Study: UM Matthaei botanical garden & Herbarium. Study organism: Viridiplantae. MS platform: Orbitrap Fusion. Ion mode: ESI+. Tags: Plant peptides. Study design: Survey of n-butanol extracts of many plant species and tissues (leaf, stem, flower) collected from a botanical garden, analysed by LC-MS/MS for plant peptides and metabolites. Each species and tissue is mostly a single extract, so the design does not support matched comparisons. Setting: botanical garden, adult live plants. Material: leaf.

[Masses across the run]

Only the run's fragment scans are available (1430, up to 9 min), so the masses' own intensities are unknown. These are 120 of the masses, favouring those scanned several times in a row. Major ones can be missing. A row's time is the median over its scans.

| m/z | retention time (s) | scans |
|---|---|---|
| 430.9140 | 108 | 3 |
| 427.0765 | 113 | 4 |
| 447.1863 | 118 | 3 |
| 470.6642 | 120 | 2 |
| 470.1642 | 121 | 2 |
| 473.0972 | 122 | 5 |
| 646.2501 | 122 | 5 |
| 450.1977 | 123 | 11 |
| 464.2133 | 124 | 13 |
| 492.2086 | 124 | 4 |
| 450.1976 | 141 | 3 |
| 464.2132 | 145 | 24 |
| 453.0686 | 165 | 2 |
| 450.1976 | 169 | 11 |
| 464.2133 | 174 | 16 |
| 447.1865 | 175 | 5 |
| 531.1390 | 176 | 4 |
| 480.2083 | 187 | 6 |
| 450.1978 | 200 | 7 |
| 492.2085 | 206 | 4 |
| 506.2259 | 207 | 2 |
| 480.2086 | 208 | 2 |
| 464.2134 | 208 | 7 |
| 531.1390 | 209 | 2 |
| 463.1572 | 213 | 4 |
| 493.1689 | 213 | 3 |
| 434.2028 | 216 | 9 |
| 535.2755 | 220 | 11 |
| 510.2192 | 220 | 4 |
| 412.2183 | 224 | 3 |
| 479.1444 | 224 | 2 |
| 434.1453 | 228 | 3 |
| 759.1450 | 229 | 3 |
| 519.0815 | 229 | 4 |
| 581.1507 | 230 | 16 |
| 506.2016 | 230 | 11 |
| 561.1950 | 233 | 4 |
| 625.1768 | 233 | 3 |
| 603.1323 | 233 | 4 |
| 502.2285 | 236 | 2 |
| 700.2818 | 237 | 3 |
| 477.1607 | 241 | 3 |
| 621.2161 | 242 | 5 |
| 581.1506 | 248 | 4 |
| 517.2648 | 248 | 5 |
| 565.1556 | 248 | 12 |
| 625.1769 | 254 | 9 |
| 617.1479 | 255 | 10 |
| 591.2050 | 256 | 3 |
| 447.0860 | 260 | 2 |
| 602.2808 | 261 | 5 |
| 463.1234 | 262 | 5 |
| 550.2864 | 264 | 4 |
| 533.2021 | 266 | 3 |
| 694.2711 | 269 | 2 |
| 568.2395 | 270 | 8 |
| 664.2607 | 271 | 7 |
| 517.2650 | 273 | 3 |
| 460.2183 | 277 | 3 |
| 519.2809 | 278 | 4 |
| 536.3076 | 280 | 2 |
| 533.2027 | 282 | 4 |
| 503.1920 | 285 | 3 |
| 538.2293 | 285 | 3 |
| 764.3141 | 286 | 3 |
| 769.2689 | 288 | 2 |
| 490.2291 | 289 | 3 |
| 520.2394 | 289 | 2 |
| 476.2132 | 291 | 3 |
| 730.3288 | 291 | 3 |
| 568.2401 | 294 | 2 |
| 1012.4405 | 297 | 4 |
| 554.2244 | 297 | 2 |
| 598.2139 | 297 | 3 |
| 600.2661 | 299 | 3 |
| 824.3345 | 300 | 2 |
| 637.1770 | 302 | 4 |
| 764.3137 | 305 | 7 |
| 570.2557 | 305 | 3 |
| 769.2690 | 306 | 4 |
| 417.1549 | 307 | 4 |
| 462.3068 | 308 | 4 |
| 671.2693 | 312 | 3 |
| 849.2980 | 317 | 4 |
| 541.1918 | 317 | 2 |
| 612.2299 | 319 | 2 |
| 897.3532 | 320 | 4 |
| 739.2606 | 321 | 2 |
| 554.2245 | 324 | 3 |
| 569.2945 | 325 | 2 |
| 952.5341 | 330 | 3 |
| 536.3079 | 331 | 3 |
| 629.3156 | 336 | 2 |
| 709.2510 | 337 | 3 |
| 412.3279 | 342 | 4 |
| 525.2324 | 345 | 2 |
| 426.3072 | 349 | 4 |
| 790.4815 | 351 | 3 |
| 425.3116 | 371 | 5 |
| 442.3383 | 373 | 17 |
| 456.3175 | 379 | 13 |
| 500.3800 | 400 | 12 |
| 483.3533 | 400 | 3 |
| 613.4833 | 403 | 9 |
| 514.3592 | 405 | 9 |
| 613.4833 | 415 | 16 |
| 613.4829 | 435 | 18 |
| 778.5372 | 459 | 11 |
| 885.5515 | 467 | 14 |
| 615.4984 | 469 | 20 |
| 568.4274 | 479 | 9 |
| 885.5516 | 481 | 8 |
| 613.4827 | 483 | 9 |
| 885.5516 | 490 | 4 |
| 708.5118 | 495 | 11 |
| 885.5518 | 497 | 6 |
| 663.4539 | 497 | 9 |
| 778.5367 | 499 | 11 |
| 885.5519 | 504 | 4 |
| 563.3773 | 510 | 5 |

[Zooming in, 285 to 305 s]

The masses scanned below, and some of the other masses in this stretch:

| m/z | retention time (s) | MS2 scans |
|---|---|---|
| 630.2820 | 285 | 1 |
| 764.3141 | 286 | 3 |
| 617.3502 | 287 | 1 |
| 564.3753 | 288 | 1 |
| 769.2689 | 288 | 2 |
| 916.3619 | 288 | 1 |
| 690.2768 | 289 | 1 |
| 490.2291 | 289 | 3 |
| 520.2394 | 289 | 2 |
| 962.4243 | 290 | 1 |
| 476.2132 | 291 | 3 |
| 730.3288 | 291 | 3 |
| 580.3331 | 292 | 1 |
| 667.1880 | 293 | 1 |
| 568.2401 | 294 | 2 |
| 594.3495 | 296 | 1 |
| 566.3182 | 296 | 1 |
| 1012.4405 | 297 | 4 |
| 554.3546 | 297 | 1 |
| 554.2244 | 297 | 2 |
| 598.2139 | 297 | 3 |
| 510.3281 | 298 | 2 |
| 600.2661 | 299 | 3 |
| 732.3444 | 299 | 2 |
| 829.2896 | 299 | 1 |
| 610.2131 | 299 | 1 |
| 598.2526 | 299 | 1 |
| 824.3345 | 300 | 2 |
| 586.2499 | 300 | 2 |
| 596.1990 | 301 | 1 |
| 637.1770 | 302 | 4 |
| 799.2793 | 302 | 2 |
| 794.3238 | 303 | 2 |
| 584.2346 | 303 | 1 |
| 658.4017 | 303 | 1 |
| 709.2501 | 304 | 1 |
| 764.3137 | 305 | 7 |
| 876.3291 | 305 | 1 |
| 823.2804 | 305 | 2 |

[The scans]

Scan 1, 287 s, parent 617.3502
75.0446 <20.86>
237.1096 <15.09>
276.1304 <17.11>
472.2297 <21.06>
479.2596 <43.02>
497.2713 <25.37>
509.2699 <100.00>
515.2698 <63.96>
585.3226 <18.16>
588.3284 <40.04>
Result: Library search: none. No confident formula. Mass differences fit CH4O to 585.3226. Small ions: 75.0446 C3H7O2+.

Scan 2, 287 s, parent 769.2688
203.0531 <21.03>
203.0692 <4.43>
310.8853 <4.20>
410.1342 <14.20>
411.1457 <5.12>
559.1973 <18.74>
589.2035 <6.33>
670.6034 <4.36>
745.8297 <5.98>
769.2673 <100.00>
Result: Ion C37H46NaO16+, likely [M+Na]+ of C37H46O16; structure open.

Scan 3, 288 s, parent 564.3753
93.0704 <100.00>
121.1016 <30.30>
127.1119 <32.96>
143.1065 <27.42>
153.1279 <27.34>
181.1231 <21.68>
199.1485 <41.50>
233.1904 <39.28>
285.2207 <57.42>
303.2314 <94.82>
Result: Ion C28H54NO10+, likely [M+NH4]+ of C28H50O10; structure open. (p = 0.75).
Annotated peaks:
- m/z 303.2314 C20H31O2+
- m/z 285.2207 C20H29O+
- m/z 233.1904 C16H25O+
- m/z 199.1485 C15H19+
- m/z 181.1231 C11H17O2+
- m/z 153.1279 C10H17O+
- m/z 143.1065 C8H15O2+
- m/z 127.1119 C8H15O+
- m/z 121.1016 C9H13+
- m/z 93.0704 C7H9+

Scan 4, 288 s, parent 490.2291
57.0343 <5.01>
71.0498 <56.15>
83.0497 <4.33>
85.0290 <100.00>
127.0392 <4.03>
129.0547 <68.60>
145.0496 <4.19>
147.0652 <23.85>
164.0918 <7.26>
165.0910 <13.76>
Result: [M+NH4]+ of C22H32O11; a weak lead is Eugenol rutinoside, C=CCc1ccc(OC2OC(COC3OC(C)C(O)C(O)C3O)C(O)C(O)C2O)c(OC)c1 or something close to it. (p = 0.52).
Annotated peaks:
- m/z 165.0910 C10H13O2+
- m/z 164.0918 C6H14NO4+
- m/z 147.0652 C6H11O4+
- m/z 145.0496 C6H9O4+
- m/z 129.0547 C6H9O3+
- m/z 127.0392 C6H7O3+
- m/z 85.0290 C4H5O2+
- m/z 83.0497 C5H7O+
- m/z 71.0498 C4H7O+
- m/z 57.0343 C3H5O+
Chance of each structure for C22H32O11 [M+NH4]+:
- Eugenol rutinoside, C=CCc1ccc(OC2OC(COC3OC(C)C(O)C(O)C3O)C(O)C(O)C2O)c(OC)c1 0.35
- something else 0.65

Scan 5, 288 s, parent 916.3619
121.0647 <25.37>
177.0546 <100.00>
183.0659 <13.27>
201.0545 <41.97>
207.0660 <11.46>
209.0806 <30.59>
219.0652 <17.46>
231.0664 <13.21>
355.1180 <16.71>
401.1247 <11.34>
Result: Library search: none. No confident formula. Small ions: 121.0647 C8H9O+.

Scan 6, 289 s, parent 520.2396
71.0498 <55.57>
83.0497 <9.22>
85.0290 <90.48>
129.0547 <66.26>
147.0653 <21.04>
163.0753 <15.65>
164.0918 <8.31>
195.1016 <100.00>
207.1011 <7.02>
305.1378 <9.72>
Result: [M+NH4]+ of C23H34O12; a weak lead is C=CCc1cc(OC)c(OC2OC(COC3OC(C)C(O)C(O)C3O)C(O)C(O)C2O)c(OC)c1 or something close to it. (p = 0.52). Class: Organooxygen compounds.
Annotated peaks:
- m/z 207.1011 C12H15O3+
- m/z 195.1016 C11H15O3+
- m/z 164.0918 C6H14NO4+
- m/z 163.0753 C10H11O2+
- m/z 147.0653 C6H11O4+
- m/z 129.0547 C6H9O3+
- m/z 85.0290 C4H5O2+
- m/z 83.0497 C5H7O+
- m/z 71.0498 C4H7O+
Chance of each structure for C23H34O12 [M+NH4]+:
- C=CCc1cc(OC)c(OC2OC(COC3OC(C)C(O)C(O)C3O)C(O)C(O)C2O)c(OC)c1 0.38
- something else 0.62

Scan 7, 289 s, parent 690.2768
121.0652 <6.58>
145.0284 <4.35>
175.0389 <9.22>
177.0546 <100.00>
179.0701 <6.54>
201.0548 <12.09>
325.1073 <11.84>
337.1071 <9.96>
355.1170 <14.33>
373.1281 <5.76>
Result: Ion formula probably C34H44NO14+. (p = 0.57).
Annotated peaks:
- m/z 373.1281 C20H21O7+
- m/z 355.1170 C20H19O6+
- m/z 337.1071 C20H17O5+
- m/z 325.1073 C19H17O5+
- m/z 201.0548 C12H9O3+
- m/z 179.0701 C10H11O3+
- m/z 177.0546 C10H9O3+
- m/z 175.0389 C10H7O3+
- m/z 145.0284 C9H5O2+
- m/z 121.0652 C8H9O+

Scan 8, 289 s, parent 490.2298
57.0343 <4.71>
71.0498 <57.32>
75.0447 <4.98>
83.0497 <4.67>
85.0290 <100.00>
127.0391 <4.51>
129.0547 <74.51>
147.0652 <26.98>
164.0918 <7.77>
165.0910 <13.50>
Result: [M+NH4]+ of C22H32O11; a weak lead is Eugenol rutinoside, C=CCc1ccc(OC2OC(COC3OC(C)C(O)C(O)C3O)C(O)C(O)C2O)c(OC)c1 or something close to it. (p = 0.52).
Annotated peaks:
- m/z 165.0910 C10H13O2+
- m/z 164.0918 C6H14NO4+
- m/z 147.0652 C6H11O4+
- m/z 129.0547 C6H9O3+
- m/z 127.0391 C6H7O3+
- m/z 85.0290 C4H5O2+
- m/z 83.0497 C5H7O+
- m/z 75.0447 C3H7O2+
- m/z 71.0498 C4H7O+
- m/z 57.0343 C3H5O+
Chance of each structure for C22H32O11 [M+NH4]+:
- Eugenol rutinoside, C=CCc1ccc(OC2OC(COC3OC(C)C(O)C(O)C3O)C(O)C(O)C2O)c(OC)c1 0.35
- something else 0.65

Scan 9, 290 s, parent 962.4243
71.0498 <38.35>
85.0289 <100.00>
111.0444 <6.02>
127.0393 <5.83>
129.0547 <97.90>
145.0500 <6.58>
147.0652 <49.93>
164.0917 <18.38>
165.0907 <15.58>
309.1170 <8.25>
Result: Elutes with scan 4, and together they fit one molecule, C22H32O11, as [M+NH4]+ there and [2M+NH4]+ here. So this ion is probably C44H68NO22+.
Annotated peaks:
- m/z 165.0907 C10H13O2+
- m/z 164.0917 C6H14NO4+
- m/z 147.0652 C6H11O4+
- m/z 145.0500 C6H9O4+
- m/z 129.0547 C6H9O3+
- m/z 127.0393 C6H7O3+
- m/z 111.0444 C6H7O2+
- m/z 85.0289 C4H5O2+
- m/z 71.0498 C4H7O+

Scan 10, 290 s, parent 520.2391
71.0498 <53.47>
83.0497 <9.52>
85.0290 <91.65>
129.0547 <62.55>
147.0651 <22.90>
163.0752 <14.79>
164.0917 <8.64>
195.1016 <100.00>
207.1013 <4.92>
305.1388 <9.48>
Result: [M+NH4]+ of C23H34O12; a weak lead is C=CCc1cc(OC)c(OC2OC(COC3OC(C)C(O)C(O)C3O)C(O)C(O)C2O)c(OC)c1 or something close to it. (p = 0.52).
Annotated peaks:
- m/z 207.1013 C12H15O3+
- m/z 195.1016 C11H15O3+
- m/z 164.0917 C6H14NO4+
- m/z 163.0752 C10H11O2+
- m/z 147.0651 C6H11O4+
- m/z 129.0547 C6H9O3+
- m/z 85.0290 C4H5O2+
- m/z 83.0497 C5H7O+
- m/z 71.0498 C4H7O+
Chance of each structure for C23H34O12 [M+NH4]+:
- C=CCc1cc(OC)c(OC2OC(COC3OC(C)C(O)C(O)C3O)C(O)C(O)C2O)c(OC)c1 0.38
- something else 0.62

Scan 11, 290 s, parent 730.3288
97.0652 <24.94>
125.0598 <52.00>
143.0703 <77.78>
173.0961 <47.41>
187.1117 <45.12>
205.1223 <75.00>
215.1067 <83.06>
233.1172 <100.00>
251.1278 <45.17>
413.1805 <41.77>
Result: Ion C34H52NO16+, likely [M+NH4]+ of C34H48O16; structure open. (p = 0.93).
Annotated peaks:
- m/z 413.1805 C20H29O9+
- m/z 251.1278 C14H19O4+
- m/z 233.1172 C14H17O3+
- m/z 215.1067 C14H15O2+
- m/z 205.1223 C13H17O2+
- m/z 187.1117 C13H15O+
- m/z 173.0961 C12H13O+
- m/z 143.0703 C7H11O3+
- m/z 125.0598 C7H9O2+
- m/z 97.0652 C6H9O+

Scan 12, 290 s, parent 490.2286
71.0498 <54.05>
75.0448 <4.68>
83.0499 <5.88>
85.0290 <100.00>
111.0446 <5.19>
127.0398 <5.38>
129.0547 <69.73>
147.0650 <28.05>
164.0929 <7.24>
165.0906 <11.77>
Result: [M+NH4]+ of C22H32O11; a weak lead is Eugenol rutinoside, C=CCc1ccc(OC2OC(COC3OC(C)C(O)C(O)C3O)C(O)C(O)C2O)c(OC)c1 or something close to it. (p = 0.52).
Annotated peaks:
- m/z 165.0906 C10H13O2+
- m/z 147.0650 C6H11O4+
- m/z 129.0547 C6H9O3+
- m/z 127.0398 C6H7O3+
- m/z 111.0446 C6H7O2+
- m/z 85.0290 C4H5O2+
- m/z 83.0499 C5H7O+
- m/z 75.0448 C3H7O2+
- m/z 71.0498 C4H7O+
Chance of each structure for C22H32O11 [M+NH4]+:
- Eugenol rutinoside, C=CCc1ccc(OC2OC(COC3OC(C)C(O)C(O)C3O)C(O)C(O)C2O)c(OC)c1 0.35
- something else 0.65

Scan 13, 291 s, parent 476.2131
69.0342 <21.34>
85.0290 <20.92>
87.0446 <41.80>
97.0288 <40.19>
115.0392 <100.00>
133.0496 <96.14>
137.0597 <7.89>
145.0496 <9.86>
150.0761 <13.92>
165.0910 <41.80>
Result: Level 3: related to the [M+NH4]+ ion of a known compound, CC(C)=CCc1cc(OC2OC(COC3OCC(O)(CO)C3O)C(O)C(O)C2O)ccc1O, with -CH2 (-14.0157 Da). So [M+NH4]+ of C21H30O11. Likely change: one CH2 fewer (demethylated form or lower homolog). Treat the relationship as a lead only.
Annotated peaks:
- m/z 165.0910 C10H13O2+
- m/z 150.0761 C5H12NO4+
- m/z 145.0496 C6H9O4+
- m/z 133.0496 C5H9O4+
- m/z 115.0392 C5H7O3+
- m/z 97.0288 C5H5O2+
- m/z 87.0446 C4H7O2+
- m/z 85.0290 C4H5O2+
- m/z 69.0342 C4H5O+

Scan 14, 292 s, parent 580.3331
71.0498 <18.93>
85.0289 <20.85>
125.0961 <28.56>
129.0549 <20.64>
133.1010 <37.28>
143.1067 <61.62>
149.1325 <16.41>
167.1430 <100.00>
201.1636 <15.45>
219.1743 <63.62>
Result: Ion C27H50NO12+, likely [M+NH4]+ of C27H46O12; structure open. (p = 0.99).
Annotated peaks:
- m/z 219.1743 C15H23O+
- m/z 201.1636 C15H21+
- m/z 167.1430 C11H19O+
- m/z 149.1325 C11H17+
- m/z 143.1067 C8H15O2+
- m/z 133.1010 C10H13+
- m/z 129.0549 C6H9O3+
- m/z 125.0961 C8H13O+
- m/z 85.0289 C4H5O2+
- m/z 71.0498 C4H7O+

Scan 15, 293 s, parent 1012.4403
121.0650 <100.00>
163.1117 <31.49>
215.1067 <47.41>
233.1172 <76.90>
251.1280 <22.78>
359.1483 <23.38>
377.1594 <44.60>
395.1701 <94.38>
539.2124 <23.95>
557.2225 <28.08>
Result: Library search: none. No confident formula. Small ions: 163.1117 C11H15O+, 121.0650 C8H9O+.

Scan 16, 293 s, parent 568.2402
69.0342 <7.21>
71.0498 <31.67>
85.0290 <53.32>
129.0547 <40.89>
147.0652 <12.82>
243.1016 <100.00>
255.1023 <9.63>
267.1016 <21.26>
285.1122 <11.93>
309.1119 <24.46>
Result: [M+NH4]+ of C27H34O12; a weak lead is COc1cc(C=Cc2ccc(O)cc2)cc(OC2OC(COC3OC(C)C(O)C(O)C3O)C(O)C(O)C2O)c1 or something close to it. (p = 0.52).
Annotated peaks:
- m/z 309.1119 C19H17O4+
- m/z 285.1122 C17H17O4+
- m/z 267.1016 C17H15O3+
- m/z 255.1023 C16H15O3+
- m/z 243.1016 C15H15O3+
- m/z 147.0652 C6H11O4+
- m/z 129.0547 C6H9O3+
- m/z 85.0290 C4H5O2+
- m/z 71.0498 C4H7O+
- m/z 69.0342 C4H5O+

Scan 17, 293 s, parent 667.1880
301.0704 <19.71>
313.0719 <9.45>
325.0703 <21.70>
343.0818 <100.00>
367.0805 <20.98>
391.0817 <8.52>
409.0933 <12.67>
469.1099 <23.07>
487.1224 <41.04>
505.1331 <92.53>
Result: Ion C30H35O17+, likely [M+H]+ of C30H34O17; structure open. (p = 0.98). Class: Flavonoids.
Annotated peaks:
- m/z 505.1331 C24H25O12+
- m/z 487.1224 C24H23O11+
- m/z 409.0933 C22H17O8+
- m/z 367.0805 C20H15O7+
- m/z 343.0818 C18H15O7+
- m/z 325.0703 C18H13O6+
- m/z 301.0704 C16H13O6+

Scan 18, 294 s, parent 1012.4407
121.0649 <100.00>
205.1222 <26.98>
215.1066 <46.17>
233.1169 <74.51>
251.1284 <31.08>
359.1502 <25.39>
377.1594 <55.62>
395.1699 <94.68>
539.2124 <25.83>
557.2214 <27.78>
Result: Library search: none. No confident formula. Small ions: 121.0649 C8H9O+.

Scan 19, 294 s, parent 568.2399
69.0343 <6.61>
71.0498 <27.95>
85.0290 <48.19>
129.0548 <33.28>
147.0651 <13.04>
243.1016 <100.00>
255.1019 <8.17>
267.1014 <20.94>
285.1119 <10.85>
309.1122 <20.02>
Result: [M+NH4]+ of C27H34O12; a weak lead is COc1cc(C=Cc2ccc(O)cc2)cc(OC2OC(COC3OC(C)C(O)C(O)C3O)C(O)C(O)C2O)c1 or something close to it. (p = 0.52). Class: Stilbenes.
Annotated peaks:
- m/z 309.1122 C19H17O4+
- m/z 285.1119 C17H17O4+
- m/z 267.1014 C17H15O3+
- m/z 255.1019 C16H15O3+
- m/z 243.1016 C15H15O3+
- m/z 147.0651 C6H11O4+
- m/z 129.0548 C6H9O3+
- m/z 85.0290 C4H5O2+
- m/z 71.0498 C4H7O+
- m/z 69.0343 C4H5O+

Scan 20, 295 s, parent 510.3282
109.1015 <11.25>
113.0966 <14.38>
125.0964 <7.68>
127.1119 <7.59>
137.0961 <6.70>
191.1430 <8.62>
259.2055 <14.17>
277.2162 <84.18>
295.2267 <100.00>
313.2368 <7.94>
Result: Ion C24H48NO10+, likely [M+NH4]+ of C24H44O10; structure open. (p = 0.95).
Annotated peaks:
- m/z 313.2368 C18H33O4+
- m/z 277.2162 C18H29O2+
- m/z 259.2055 C18H27O+
- m/z 191.1430 C13H19O+
- m/z 137.0961 C9H13O+
- m/z 127.1119 C8H15O+
- m/z 125.0964 C8H13O+
- m/z 113.0966 C7H13O+
- m/z 109.1015 C8H13+

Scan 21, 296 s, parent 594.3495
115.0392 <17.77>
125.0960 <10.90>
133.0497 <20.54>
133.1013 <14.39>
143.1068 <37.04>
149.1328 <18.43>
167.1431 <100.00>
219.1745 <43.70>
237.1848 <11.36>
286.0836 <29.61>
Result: Ion formula probably C28H52NO12+. This scan alone may not settle the call. (p = 0.77).
Annotated peaks:
- m/z 286.0836 C16H14O5+•
- m/z 237.1848 C15H25O2+
- m/z 219.1745 C15H23O+
- m/z 167.1431 C11H19O+
- m/z 149.1328 C11H17+
- m/z 143.1068 C8H15O2+
- m/z 133.1013 C10H13+
- m/z 133.0497 C5H9O4+
- m/z 125.0960 C8H13O+
- m/z 115.0392 C5H7O3+

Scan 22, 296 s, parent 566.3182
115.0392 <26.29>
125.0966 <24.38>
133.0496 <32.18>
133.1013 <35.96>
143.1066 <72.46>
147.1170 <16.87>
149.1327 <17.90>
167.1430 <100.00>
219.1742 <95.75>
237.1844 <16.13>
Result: Ion C26H48NO12+, likely [M+NH4]+ of C26H44O12; structure open. (p = 0.98).
Annotated peaks:
- m/z 237.1844 C15H25O2+
- m/z 219.1742 C15H23O+
- m/z 167.1430 C11H19O+
- m/z 149.1327 C11H17+
- m/z 147.1170 C11H15+
- m/z 143.1066 C8H15O2+
- m/z 133.1013 C10H13+
- m/z 133.0496 C5H9O4+
- m/z 125.0966 C8H13O+
- m/z 115.0392 C5H7O3+

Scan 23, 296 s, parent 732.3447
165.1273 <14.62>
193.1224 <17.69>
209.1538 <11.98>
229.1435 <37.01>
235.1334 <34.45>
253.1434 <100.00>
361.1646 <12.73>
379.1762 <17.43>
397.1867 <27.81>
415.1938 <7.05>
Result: Ion formula probably C34H54NO16+. This scan alone may not settle the call. (p = 0.77).
Annotated peaks:
- m/z 397.1867 C20H29O8+
- m/z 379.1762 C20H27O7+
- m/z 361.1646 C20H25O6+
- m/z 253.1434 C14H21O4+
- m/z 235.1334 C14H19O3+
- m/z 229.1435 C12H21O4+
- m/z 209.1538 C13H21O2+
- m/z 193.1224 C12H17O2+
- m/z 165.1273 C11H17O+

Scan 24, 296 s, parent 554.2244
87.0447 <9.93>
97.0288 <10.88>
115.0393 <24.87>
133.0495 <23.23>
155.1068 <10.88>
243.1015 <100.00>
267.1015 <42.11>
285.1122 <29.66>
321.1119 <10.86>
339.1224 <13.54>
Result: Ion C26H36NO12+, likely [M+NH4]+ of C26H32O12; structure open. (p = 0.92).
Annotated peaks:
- m/z 285.1122 C17H17O4+
- m/z 267.1015 C17H15O3+
- m/z 243.1015 C15H15O3+
- m/z 155.1068 C9H15O2+
- m/z 133.0495 C5H9O4+
- m/z 115.0393 C5H7O3+
- m/z 97.0288 C5H5O2+
- m/z 87.0447 C4H7O2+

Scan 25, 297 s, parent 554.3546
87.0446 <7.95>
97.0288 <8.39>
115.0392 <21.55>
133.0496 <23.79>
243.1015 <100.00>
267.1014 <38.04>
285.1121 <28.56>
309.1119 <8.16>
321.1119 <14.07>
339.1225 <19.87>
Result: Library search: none. No confident formula. Small ions: 133.0496 C5H9O4+, 115.0392 C5H7O3+, 97.0288 C5H5O2+, 87.0446 C4H7O2+.

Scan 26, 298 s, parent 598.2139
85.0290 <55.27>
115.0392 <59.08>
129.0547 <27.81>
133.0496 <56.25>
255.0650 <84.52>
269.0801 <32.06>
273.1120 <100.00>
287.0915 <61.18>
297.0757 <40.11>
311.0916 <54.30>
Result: Ion C27H36NO14+, likely [M+NH4]+ of C27H32O14; structure open. (p = 0.98).
Annotated peaks:
- m/z 311.0916 C18H15O5+
- m/z 297.0757 C17H13O5+
- m/z 287.0915 C16H15O5+
- m/z 273.1120 C16H17O4+
- m/z 269.0801 C16H13O4+
- m/z 255.0650 C15H11O4+
- m/z 133.0496 C5H9O4+
- m/z 129.0547 C6H9O3+
- m/z 115.0392 C5H7O3+
- m/z 85.0290 C4H5O2+

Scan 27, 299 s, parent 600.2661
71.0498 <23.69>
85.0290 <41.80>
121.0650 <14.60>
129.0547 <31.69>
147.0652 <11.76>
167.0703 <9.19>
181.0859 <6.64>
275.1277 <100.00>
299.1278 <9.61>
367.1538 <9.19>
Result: Ion C28H42NO13+, likely [M+NH4]+ of C28H38O13; structure open. (p = 1.00).
Annotated peaks:
- m/z 299.1278 C18H19O4+
- m/z 275.1277 C16H19O4+
- m/z 181.0859 C10H13O3+
- m/z 167.0703 C9H11O3+
- m/z 147.0652 C6H11O4+
- m/z 129.0547 C6H9O3+
- m/z 121.0650 C8H9O+
- m/z 85.0290 C4H5O2+
- m/z 71.0498 C4H7O+

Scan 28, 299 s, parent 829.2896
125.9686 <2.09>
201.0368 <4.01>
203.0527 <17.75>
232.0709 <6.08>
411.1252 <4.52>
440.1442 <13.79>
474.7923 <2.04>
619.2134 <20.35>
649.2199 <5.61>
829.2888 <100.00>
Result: Ion C39H50NaO18+, likely [M+Na]+ of C39H50O18; structure open. (p = 0.96).
Annotated peaks:
- m/z 829.2888 precursor
- m/z 619.2134 C32H36NaO11+
- m/z 440.1442 C22H25NaO8+•
- m/z 411.1252 C17H24NaO10+
- m/z 232.0709 C11H13NaO4+•
- m/z 203.0527 C6H12NaO6+
- m/z 201.0368 C6H10NaO6+
Chance of each structure for C39H50O18 [M+Na]+:
- COc1cc(C(OC2OC(CO)C(O)C(O)C2O)C(CO)Oc2c(OC)cc(C3OCC4C(c5cc(OC)c(O)c(OC)c5)OCC34)cc2OC)cc(OC)c1O (in silico) 0.12
- something else 0.88

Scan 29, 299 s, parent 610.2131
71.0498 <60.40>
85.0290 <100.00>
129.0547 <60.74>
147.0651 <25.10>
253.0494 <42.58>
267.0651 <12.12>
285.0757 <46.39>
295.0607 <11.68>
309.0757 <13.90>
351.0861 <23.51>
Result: Ion C28H36NO14+, likely [M+NH4]+ of C28H32O14; structure open. (p = 0.97).
Annotated peaks:
- m/z 309.0757 C18H13O5+
- m/z 295.0607 C17H11O5+
- m/z 285.0757 C16H13O5+
- m/z 267.0651 C16H11O4+
- m/z 253.0494 C15H9O4+
- m/z 147.0651 C6H11O4+
- m/z 129.0547 C6H9O3+
- m/z 85.0290 C4H5O2+
- m/z 71.0498 C4H7O+

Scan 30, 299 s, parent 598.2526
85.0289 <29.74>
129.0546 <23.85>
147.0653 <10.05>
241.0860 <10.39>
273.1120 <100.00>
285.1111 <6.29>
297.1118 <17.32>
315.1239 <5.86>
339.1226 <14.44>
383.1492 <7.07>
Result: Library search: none. Candidate ion formulas, none certain: C32H37N3NaO7+ 0.11. Small ions: 147.0653 C6H11O4+, 129.0546 C6H9O3+, 85.0289 C4H5O2+.

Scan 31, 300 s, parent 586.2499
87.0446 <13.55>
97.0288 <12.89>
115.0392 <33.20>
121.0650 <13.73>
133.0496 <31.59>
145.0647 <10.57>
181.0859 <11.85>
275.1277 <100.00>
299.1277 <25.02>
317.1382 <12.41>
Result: Ion C27H40NO13+, likely [M+NH4]+ of C27H36O13; structure open. (p = 0.99).
Annotated peaks:
- m/z 317.1382 C18H21O5+
- m/z 299.1277 C18H19O4+
- m/z 275.1277 C16H19O4+
- m/z 181.0859 C10H13O3+
- m/z 145.0647 C10H9O+
- m/z 133.0496 C5H9O4+
- m/z 121.0650 C8H9O+
- m/z 115.0392 C5H7O3+
- m/z 97.0288 C5H5O2+
- m/z 87.0446 C4H7O2+

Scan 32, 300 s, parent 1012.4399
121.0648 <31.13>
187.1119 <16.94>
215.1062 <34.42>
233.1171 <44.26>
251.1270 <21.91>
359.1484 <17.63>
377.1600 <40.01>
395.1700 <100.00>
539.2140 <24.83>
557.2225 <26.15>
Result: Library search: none. No confident formula. Small ions: 121.0648 C8H9O+.

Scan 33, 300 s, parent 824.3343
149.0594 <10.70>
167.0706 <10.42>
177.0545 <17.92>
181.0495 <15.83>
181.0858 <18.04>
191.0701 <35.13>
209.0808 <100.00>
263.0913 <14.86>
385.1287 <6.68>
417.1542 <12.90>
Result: Comes out with scan 28, and together they fit one molecule, C39H50O18, as [M+Na]+ there and [M+NH4]+ here. So this ion is probably C39H54NO18+.
Annotated peaks:
- m/z 417.1542 C22H25O8+
- m/z 385.1287 C21H21O7+
- m/z 263.0913 C14H15O5+
- m/z 209.0808 C11H13O4+
- m/z 191.0701 C11H11O3+
- m/z 181.0858 C10H13O3+
- m/z 181.0495 C9H9O4+
- m/z 177.0545 C10H9O3+
- m/z 167.0706 C9H11O3+
- m/z 149.0594 C9H9O2+
Chance of each structure for C39H50O18 [M+NH4]+:
- COc1cc(C2OCC3C(c4cc(OC)c(OC(CO)C(O)c5cc(OC)c(OC6OC(CO)C(O)C(O)C6O)c(OC)c5)c(OC)c4)OCC23)cc(OC)c1O 0.09
- COc1cc(C(O)C(CO)Oc2c(OC)cc(C3OCC4C(c5cc(OC)c(OC6OC(CO)C(O)C(O)C6O)c(OC)c5)OCC34)cc2OC)cc(OC)c1O 0.07
- something else 0.84

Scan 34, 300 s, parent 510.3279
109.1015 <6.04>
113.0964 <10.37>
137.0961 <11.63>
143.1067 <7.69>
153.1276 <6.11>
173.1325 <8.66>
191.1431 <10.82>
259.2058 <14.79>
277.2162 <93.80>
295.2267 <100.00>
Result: Ion C24H48NO10+, likely [M+NH4]+ of C24H44O10; structure open. (p = 0.95).
Annotated peaks:
- m/z 277.2162 C18H29O2+
- m/z 259.2058 C18H27O+
- m/z 191.1431 C13H19O+
- m/z 173.1325 C13H17+
- m/z 153.1276 C10H17O+
- m/z 143.1067 C8H15O2+
- m/z 137.0961 C9H13O+
- m/z 113.0964 C7H13O+
- m/z 109.1015 C8H13+

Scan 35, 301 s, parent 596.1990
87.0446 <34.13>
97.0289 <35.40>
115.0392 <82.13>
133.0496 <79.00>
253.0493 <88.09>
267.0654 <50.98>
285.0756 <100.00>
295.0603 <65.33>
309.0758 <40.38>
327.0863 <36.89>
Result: Ion C27H34NO14+, likely [M+NH4]+ of C27H30O14; structure open. (p = 0.73).
Annotated peaks:
- m/z 327.0863 C18H15O6+
- m/z 309.0758 C18H13O5+
- m/z 295.0603 C17H11O5+
- m/z 285.0756 C16H13O5+
- m/z 267.0654 C16H11O4+
- m/z 253.0493 C15H9O4+
- m/z 133.0496 C5H9O4+
- m/z 115.0392 C5H7O3+
- m/z 97.0289 C5H5O2+
- m/z 87.0446 C4H7O2+

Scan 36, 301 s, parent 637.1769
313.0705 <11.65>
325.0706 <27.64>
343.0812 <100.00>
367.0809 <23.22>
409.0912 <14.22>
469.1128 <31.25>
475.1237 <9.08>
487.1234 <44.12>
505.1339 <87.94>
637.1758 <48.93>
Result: Ion C29H33O16+, likely [M+H]+ of C29H32O16; structure open. (p = 1.00). Class: Flavonoids.
Annotated peaks:
- m/z 637.1758 precursor
- m/z 505.1339 C24H25O12+
- m/z 487.1234 C24H23O11+
- m/z 475.1237 C23H23O11+
- m/z 469.1128 C24H21O10+
- m/z 409.0912 C22H17O8+
- m/z 367.0809 C20H15O7+
- m/z 343.0812 C18H15O7+
- m/z 325.0706 C18H13O6+
- m/z 313.0705 C17H13O6+

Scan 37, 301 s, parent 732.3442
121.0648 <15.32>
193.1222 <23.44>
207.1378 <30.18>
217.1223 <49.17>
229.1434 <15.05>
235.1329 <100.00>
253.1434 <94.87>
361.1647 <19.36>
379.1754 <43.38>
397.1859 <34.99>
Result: Ion formula probably C34H54NO16+. (p = 0.79).
Annotated peaks:
- m/z 397.1859 C20H29O8+
- m/z 379.1754 C20H27O7+
- m/z 361.1647 C20H25O6+
- m/z 253.1434 C14H21O4+
- m/z 235.1329 C14H19O3+
- m/z 229.1434 C12H21O4+
- m/z 217.1223 C14H17O2+
- m/z 207.1378 C13H19O2+
- m/z 193.1222 C12H17O2+
- m/z 121.0648 C8H9O+

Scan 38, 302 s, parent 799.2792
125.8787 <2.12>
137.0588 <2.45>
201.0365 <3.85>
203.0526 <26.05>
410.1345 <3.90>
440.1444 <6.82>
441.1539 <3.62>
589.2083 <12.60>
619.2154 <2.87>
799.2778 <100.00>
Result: Ion C38H48NaO17+, likely [M+Na]+ of C38H48O17; structure open. (p = 0.93).
Annotated peaks:
- m/z 799.2778 precursor
- m/z 619.2154 C32H36NaO11+
- m/z 441.1539 C24H25O8+
- m/z 440.1444 C22H25NaO8+•
- m/z 410.1345 C21H23NaO7+•
- m/z 203.0526 C6H12NaO6+
- m/z 201.0365 C6H10NaO6+
- m/z 137.0588 C8H9O2+

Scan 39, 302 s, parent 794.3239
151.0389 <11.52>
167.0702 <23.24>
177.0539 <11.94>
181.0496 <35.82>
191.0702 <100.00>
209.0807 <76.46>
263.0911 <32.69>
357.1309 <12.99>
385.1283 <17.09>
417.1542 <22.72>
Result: Elutes with scan 38, and the two masses fit one molecule, C38H48O17, as [M+Na]+ there and [M+NH4]+ here. [M+NH4]+ of C38H48O17; a weak lead is COc1cc(C(O)C(CO)Oc2c(OC)cc(C3OC(c4cc(OC)c(O)c(OC)c4)C4COCC34)cc2OC)ccc1OC1OC(CO)C(O)C(O)C1O or something close to it. (p = 0.52).
Annotated peaks:
- m/z 417.1542 C22H25O8+
- m/z 385.1283 C21H21O7+
- m/z 263.0911 C14H15O5+
- m/z 209.0807 C11H13O4+
- m/z 191.0702 C11H11O3+
- m/z 181.0496 C9H9O4+
- m/z 177.0539 C10H9O3+
- m/z 167.0702 C9H11O3+
- m/z 151.0389 C8H7O3+

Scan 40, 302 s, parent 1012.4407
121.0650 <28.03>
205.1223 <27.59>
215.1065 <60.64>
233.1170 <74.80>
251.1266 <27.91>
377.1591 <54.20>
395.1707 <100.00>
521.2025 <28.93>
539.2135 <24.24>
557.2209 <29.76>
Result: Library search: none. No confident formula. Small ions: 121.0650 C8H9O+.

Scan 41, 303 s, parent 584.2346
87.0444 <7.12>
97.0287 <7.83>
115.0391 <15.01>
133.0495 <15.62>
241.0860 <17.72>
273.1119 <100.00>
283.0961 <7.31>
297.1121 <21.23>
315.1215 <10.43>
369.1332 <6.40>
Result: Ion C27H38NO13+, likely [M+NH4]+ of C27H34O13; structure open. (p = 0.99).
Annotated peaks:
- m/z 297.1121 C18H17O4+
- m/z 283.0961 C17H15O4+
- m/z 273.1119 C16H17O4+
- m/z 241.0860 C15H13O3+
- m/z 133.0495 C5H9O4+
- m/z 115.0391 C5H7O3+
- m/z 97.0287 C5H5O2+
- m/z 87.0444 C4H7O2+
Chance of each structure for C27H34O13 [M+NH4]+:
- COc1cc(C=Cc2ccc(OC)c(O)c2)cc(OC2OC(COC3OCC(O)(CO)C3O)C(O)C(O)C2O)c1 (in silico) 0.18
- something else 0.82

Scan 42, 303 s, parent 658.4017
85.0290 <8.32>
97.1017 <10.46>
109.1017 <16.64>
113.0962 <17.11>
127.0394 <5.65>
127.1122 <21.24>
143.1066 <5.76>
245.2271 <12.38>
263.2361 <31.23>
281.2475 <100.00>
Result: Ion C30H60NO14+, likely [M+NH4]+ of C30H56O14; structure open. (p = 0.95).
Annotated peaks:
- m/z 281.2475 C18H33O2+
- m/z 263.2361 C18H31O+
- m/z 245.2271 C18H29+
- m/z 143.1066 C8H15O2+
- m/z 127.1122 C8H15O+
- m/z 127.0394 C6H7O3+
- m/z 113.0962 C7H13O+
- m/z 109.1017 C8H13+
- m/z 97.1017 C7H13+
- m/z 85.0290 C4H5O2+

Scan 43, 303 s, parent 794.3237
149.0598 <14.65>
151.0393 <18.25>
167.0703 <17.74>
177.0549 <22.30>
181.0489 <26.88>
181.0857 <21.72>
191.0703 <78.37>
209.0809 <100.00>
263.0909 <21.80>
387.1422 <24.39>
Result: Elutes with scan 38, and together they fit one molecule, C38H48O17, as [M+Na]+ there and [M+NH4]+ here. [M+NH4]+ of C38H48O17; a weak lead is COc1cc(C(O)C(CO)Oc2c(OC)cc(C3OC(c4cc(OC)c(O)c(OC)c4)C4COCC34)cc2OC)ccc1OC1OC(CO)C(O)C(O)C1O or something close to it. (p = 0.52). Class: Lignan glycosides.
Annotated peaks:
- m/z 263.0909 C14H15O5+
- m/z 209.0809 C11H13O4+
- m/z 191.0703 C11H11O3+
- m/z 181.0857 C10H13O3+
- m/z 181.0489 C9H9O4+
- m/z 177.0549 C10H9O3+
- m/z 167.0703 C9H11O3+
- m/z 151.0393 C8H7O3+
- m/z 149.0598 C9H9O2+

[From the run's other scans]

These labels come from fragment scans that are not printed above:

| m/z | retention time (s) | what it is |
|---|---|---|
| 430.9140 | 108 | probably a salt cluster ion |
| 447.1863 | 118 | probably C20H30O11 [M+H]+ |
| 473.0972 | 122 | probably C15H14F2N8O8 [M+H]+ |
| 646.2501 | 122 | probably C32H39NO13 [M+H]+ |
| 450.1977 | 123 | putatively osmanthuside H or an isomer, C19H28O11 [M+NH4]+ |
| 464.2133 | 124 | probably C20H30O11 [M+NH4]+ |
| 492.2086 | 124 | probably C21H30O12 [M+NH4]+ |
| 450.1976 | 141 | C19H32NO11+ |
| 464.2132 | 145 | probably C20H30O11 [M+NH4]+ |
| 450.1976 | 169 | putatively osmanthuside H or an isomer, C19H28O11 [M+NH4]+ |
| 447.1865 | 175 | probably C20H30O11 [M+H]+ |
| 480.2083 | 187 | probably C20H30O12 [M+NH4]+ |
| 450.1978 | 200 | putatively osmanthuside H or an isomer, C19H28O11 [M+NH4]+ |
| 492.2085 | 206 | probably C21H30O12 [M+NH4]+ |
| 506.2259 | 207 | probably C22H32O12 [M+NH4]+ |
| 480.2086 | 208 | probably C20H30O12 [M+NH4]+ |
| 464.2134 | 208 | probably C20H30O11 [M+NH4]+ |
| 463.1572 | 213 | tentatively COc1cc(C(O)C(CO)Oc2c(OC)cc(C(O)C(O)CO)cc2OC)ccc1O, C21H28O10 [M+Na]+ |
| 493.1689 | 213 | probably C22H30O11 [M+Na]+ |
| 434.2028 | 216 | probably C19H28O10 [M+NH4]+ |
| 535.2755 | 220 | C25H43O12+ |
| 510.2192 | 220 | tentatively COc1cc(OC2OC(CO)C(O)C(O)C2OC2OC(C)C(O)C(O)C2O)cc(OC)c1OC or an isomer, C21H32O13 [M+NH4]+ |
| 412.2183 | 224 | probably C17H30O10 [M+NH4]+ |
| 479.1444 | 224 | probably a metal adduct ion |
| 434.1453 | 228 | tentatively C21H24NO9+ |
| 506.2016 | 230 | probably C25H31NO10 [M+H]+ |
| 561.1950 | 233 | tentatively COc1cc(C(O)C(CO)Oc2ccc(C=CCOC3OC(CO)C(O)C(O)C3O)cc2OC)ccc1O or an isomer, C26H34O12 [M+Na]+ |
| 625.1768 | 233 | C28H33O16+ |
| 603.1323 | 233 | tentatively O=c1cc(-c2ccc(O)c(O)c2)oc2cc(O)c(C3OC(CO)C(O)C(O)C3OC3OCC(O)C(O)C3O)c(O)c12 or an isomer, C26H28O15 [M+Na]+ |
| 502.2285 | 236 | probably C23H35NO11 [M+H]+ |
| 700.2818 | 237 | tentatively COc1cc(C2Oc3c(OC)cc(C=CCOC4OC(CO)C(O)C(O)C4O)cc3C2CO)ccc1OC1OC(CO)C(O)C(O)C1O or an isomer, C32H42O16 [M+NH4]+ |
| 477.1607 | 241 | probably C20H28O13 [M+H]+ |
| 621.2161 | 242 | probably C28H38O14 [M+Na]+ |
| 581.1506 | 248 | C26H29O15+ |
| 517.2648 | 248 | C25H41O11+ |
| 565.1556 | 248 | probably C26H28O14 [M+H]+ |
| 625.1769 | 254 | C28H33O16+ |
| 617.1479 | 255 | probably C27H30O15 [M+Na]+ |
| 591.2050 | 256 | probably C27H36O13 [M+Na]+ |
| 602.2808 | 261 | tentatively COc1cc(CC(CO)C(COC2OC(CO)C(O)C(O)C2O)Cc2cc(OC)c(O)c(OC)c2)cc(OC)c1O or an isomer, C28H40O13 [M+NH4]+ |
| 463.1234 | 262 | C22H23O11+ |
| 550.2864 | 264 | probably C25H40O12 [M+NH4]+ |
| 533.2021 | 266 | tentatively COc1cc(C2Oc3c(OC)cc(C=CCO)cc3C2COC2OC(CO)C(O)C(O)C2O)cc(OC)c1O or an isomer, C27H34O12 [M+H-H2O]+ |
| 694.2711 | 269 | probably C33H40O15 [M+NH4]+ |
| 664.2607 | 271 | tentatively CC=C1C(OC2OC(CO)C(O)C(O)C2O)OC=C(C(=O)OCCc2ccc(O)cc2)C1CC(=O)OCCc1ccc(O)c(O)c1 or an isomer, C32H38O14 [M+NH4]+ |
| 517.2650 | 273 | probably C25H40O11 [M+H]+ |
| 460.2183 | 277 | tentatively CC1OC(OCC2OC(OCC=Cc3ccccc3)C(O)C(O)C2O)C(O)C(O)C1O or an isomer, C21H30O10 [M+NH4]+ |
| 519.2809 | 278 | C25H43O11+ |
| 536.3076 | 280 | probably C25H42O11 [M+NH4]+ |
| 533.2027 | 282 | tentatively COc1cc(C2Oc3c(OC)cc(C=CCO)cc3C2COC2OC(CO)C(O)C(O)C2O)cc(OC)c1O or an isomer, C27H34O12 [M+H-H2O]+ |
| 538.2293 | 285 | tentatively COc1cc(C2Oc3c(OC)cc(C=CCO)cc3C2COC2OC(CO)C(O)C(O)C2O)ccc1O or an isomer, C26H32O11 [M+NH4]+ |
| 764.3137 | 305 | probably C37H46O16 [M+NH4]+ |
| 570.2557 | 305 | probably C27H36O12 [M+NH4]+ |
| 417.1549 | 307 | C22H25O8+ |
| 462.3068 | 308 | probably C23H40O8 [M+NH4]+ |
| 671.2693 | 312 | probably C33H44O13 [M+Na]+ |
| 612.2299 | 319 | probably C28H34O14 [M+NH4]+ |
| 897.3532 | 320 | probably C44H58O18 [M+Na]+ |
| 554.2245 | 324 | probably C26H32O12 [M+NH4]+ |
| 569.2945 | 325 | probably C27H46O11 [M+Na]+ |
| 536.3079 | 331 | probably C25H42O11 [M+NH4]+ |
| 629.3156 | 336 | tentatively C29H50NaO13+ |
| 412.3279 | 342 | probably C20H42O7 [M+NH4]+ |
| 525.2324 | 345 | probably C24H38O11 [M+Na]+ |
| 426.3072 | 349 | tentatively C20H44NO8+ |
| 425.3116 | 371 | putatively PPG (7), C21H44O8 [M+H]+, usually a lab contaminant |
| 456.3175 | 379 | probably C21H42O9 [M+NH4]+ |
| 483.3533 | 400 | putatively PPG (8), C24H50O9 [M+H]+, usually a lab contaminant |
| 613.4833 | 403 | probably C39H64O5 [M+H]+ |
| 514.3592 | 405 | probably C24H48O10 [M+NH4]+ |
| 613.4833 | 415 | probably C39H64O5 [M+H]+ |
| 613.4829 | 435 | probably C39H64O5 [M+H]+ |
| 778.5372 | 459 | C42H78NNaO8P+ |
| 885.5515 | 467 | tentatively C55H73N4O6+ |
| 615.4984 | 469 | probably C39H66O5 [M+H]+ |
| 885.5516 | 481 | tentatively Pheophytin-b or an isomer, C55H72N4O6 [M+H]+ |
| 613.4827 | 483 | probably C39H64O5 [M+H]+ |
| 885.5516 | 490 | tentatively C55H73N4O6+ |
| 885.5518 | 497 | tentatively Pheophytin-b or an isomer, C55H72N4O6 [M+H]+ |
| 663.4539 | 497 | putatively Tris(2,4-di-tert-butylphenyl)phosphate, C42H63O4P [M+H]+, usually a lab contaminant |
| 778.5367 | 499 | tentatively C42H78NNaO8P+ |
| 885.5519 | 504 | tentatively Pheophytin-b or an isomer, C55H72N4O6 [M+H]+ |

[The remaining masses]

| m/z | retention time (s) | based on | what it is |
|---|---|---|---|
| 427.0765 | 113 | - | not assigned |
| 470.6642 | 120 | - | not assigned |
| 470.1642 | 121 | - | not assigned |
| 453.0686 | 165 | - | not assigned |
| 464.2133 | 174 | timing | probably [M+NH4]+ of the molecule that gives 447.1865 (C20H30O11) |
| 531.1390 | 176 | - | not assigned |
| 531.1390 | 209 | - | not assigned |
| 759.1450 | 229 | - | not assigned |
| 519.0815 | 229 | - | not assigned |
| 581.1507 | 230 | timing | probably [M+H]+ of the molecule that gives 603.1323 (C26H28O15) |
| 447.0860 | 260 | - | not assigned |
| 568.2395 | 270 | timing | probably [M+NH4]+ of the molecule that gives 533.2021 (C27H34O12) |
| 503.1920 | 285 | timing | probably [M+H-H2O]+ of the molecule that gives 538.2293 (C26H32O11) |
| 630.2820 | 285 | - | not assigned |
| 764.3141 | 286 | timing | probably [M+NH4]+ of the molecule that gives 769.2689 (C37H46O16) |
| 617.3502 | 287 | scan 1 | not assigned |
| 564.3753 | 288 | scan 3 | probably C28H50O10 [M+NH4]+ |
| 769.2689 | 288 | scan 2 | probably C37H46O16 [M+Na]+ |
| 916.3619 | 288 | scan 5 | not assigned |
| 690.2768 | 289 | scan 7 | tentatively C34H44NO14+ |
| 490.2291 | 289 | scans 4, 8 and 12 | tentatively Eugenol rutinoside or an isomer, C22H32O11 [M+NH4]+ |
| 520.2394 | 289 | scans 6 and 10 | tentatively C=CCc1cc(OC)c(OC2OC(COC3OC(C)C(O)C(O)C3O)C(O)C(O)C2O)c(OC)c1 or an isomer, C23H34O12 [M+NH4]+ |
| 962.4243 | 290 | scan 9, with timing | probably [2M+NH4]+ of the molecule that gives 490.2291 (tentatively Eugenol rutinoside or an isomer) |
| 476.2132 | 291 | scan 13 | probably C21H30O11 [M+NH4]+ |
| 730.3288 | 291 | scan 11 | probably C34H48O16 [M+NH4]+ |
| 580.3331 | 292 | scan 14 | probably C27H46O12 [M+NH4]+ |
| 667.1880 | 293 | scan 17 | probably C30H34O17 [M+H]+ |
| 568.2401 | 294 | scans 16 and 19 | tentatively COc1cc(C=Cc2ccc(O)cc2)cc(OC2OC(COC3OC(C)C(O)C(O)C3O)C(O)C(O)C2O)c1 or an isomer, C27H34O12 [M+NH4]+ |
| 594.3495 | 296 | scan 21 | tentatively C28H52NO12+ |
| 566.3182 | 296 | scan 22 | probably C26H44O12 [M+NH4]+ |
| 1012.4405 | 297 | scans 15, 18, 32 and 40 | not assigned |
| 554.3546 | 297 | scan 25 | not assigned |
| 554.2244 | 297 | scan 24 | probably C26H32O12 [M+NH4]+ |
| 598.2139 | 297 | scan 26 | probably C27H32O14 [M+NH4]+ |
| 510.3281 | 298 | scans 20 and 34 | probably C24H44O10 [M+NH4]+ |
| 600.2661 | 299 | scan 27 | probably C28H38O13 [M+NH4]+ |
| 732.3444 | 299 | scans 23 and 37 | tentatively C34H54NO16+ |
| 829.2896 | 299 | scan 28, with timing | probably [M+Na]+ of the molecule that gives 824.3345 (C39H50O18) |
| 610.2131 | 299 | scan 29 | probably C28H32O14 [M+NH4]+ |
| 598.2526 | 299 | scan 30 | not assigned |
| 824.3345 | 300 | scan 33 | probably C39H50O18 [M+NH4]+ |
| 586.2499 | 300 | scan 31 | probably C27H36O13 [M+NH4]+ |
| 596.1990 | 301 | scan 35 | probably C27H30O14 [M+NH4]+ |
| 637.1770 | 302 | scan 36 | probably C29H32O16 [M+H]+ |
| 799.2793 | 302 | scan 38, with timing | probably [M+Na]+ of the molecule that gives 794.3238 (C38H48O17) |
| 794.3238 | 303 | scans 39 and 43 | tentatively COc1cc(C(O)C(CO)Oc2c(OC)cc(C3OC(c4cc(OC)c(O)c(OC)c4)C4COCC34)cc2OC)ccc1OC1OC(CO)C(O)C(O)C1O or an isomer, C38H48O17 [M+NH4]+ |
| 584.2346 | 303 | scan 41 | probably C27H34O13 [M+NH4]+ |
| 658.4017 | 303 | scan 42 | probably C30H56O14 [M+NH4]+ |
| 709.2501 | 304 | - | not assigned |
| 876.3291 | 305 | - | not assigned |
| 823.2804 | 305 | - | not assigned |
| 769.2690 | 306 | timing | probably [M+Na]+ of the molecule that gives 764.3137 (C37H46O16) |
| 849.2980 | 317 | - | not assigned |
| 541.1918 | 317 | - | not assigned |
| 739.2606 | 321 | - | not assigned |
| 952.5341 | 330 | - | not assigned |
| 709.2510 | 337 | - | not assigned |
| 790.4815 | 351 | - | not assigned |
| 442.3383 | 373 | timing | probably [M+NH4]+ of the molecule that gives 425.3116 (putatively PPG (7)), usually a lab contaminant |
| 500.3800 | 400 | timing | probably [M+NH4]+ of the molecule that gives 483.3533 (putatively PPG (8)), usually a lab contaminant |
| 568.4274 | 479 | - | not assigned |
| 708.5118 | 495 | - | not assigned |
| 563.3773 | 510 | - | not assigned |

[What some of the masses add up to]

- At 175 s, 2 masses probably come from one molecule, C20H30O11: 447.1865 [M+H]+ and 464.2133 [M+NH4]+.
- At 233 s, 2 masses probably come from one molecule, tentatively O=c1cc(-c2ccc(O)c(O)c2)oc2cc(O)c(C3OC(CO)C(O)C(O)C3OC3OCC(O)C(O)C3O)c(O)c12 or an isomer (C26H28O15): 603.1323 [M+Na]+ and 581.1507 [M+H]+.
- At 266 s, 2 masses probably come from one molecule, tentatively COc1cc(C2Oc3c(OC)cc(C=CCO)cc3C2COC2OC(CO)C(O)C(O)C2O)cc(OC)c1O or an isomer (C27H34O12): 533.2021 [M+H-H2O]+ and 568.2395 [M+NH4]+.
- At 285 s, 2 masses probably come from one molecule, tentatively COc1cc(C2Oc3c(OC)cc(C=CCO)cc3C2COC2OC(CO)C(O)C(O)C2O)ccc1O or an isomer (C26H32O11): 538.2293 [M+NH4]+ and 503.1920 [M+H-H2O]+.
- At 288 s, 2 masses probably come from one molecule, C37H46O16: 769.2689 [M+Na]+ and 764.3141 [M+NH4]+.
- At 289 s, 2 masses probably come from one molecule, tentatively Eugenol rutinoside or an isomer (C22H32O11): 490.2291 [M+NH4]+ and 962.4243 [2M+NH4]+.
- At 300 s, 2 masses probably come from one molecule, C39H50O18: 824.3345 [M+NH4]+ and 829.2896 [M+Na]+.
- At 303 s, 2 masses probably come from one molecule, tentatively COc1cc(C(O)C(CO)Oc2c(OC)cc(C3OC(c4cc(OC)c(O)c(OC)c4)C4COCC34)cc2OC)ccc1OC1OC(CO)C(O)C(O)C1O or an isomer (C38H48O17): 794.3238 [M+NH4]+ and 799.2793 [M+Na]+.
- At 305 s, 2 masses probably come from one molecule, C37H46O16: 764.3137 [M+NH4]+ and 769.2690 [M+Na]+.
- At 371 s, 2 masses probably come from one molecule, putatively PPG (7) (C21H44O8), usually a lab contaminant: 425.3116 [M+H]+ and 442.3383 [M+NH4]+.
- At 400 s, 2 masses probably come from one molecule, putatively PPG (8) (C24H50O9), usually a lab contaminant: 483.3533 [M+H]+ and 500.3800 [M+NH4]+.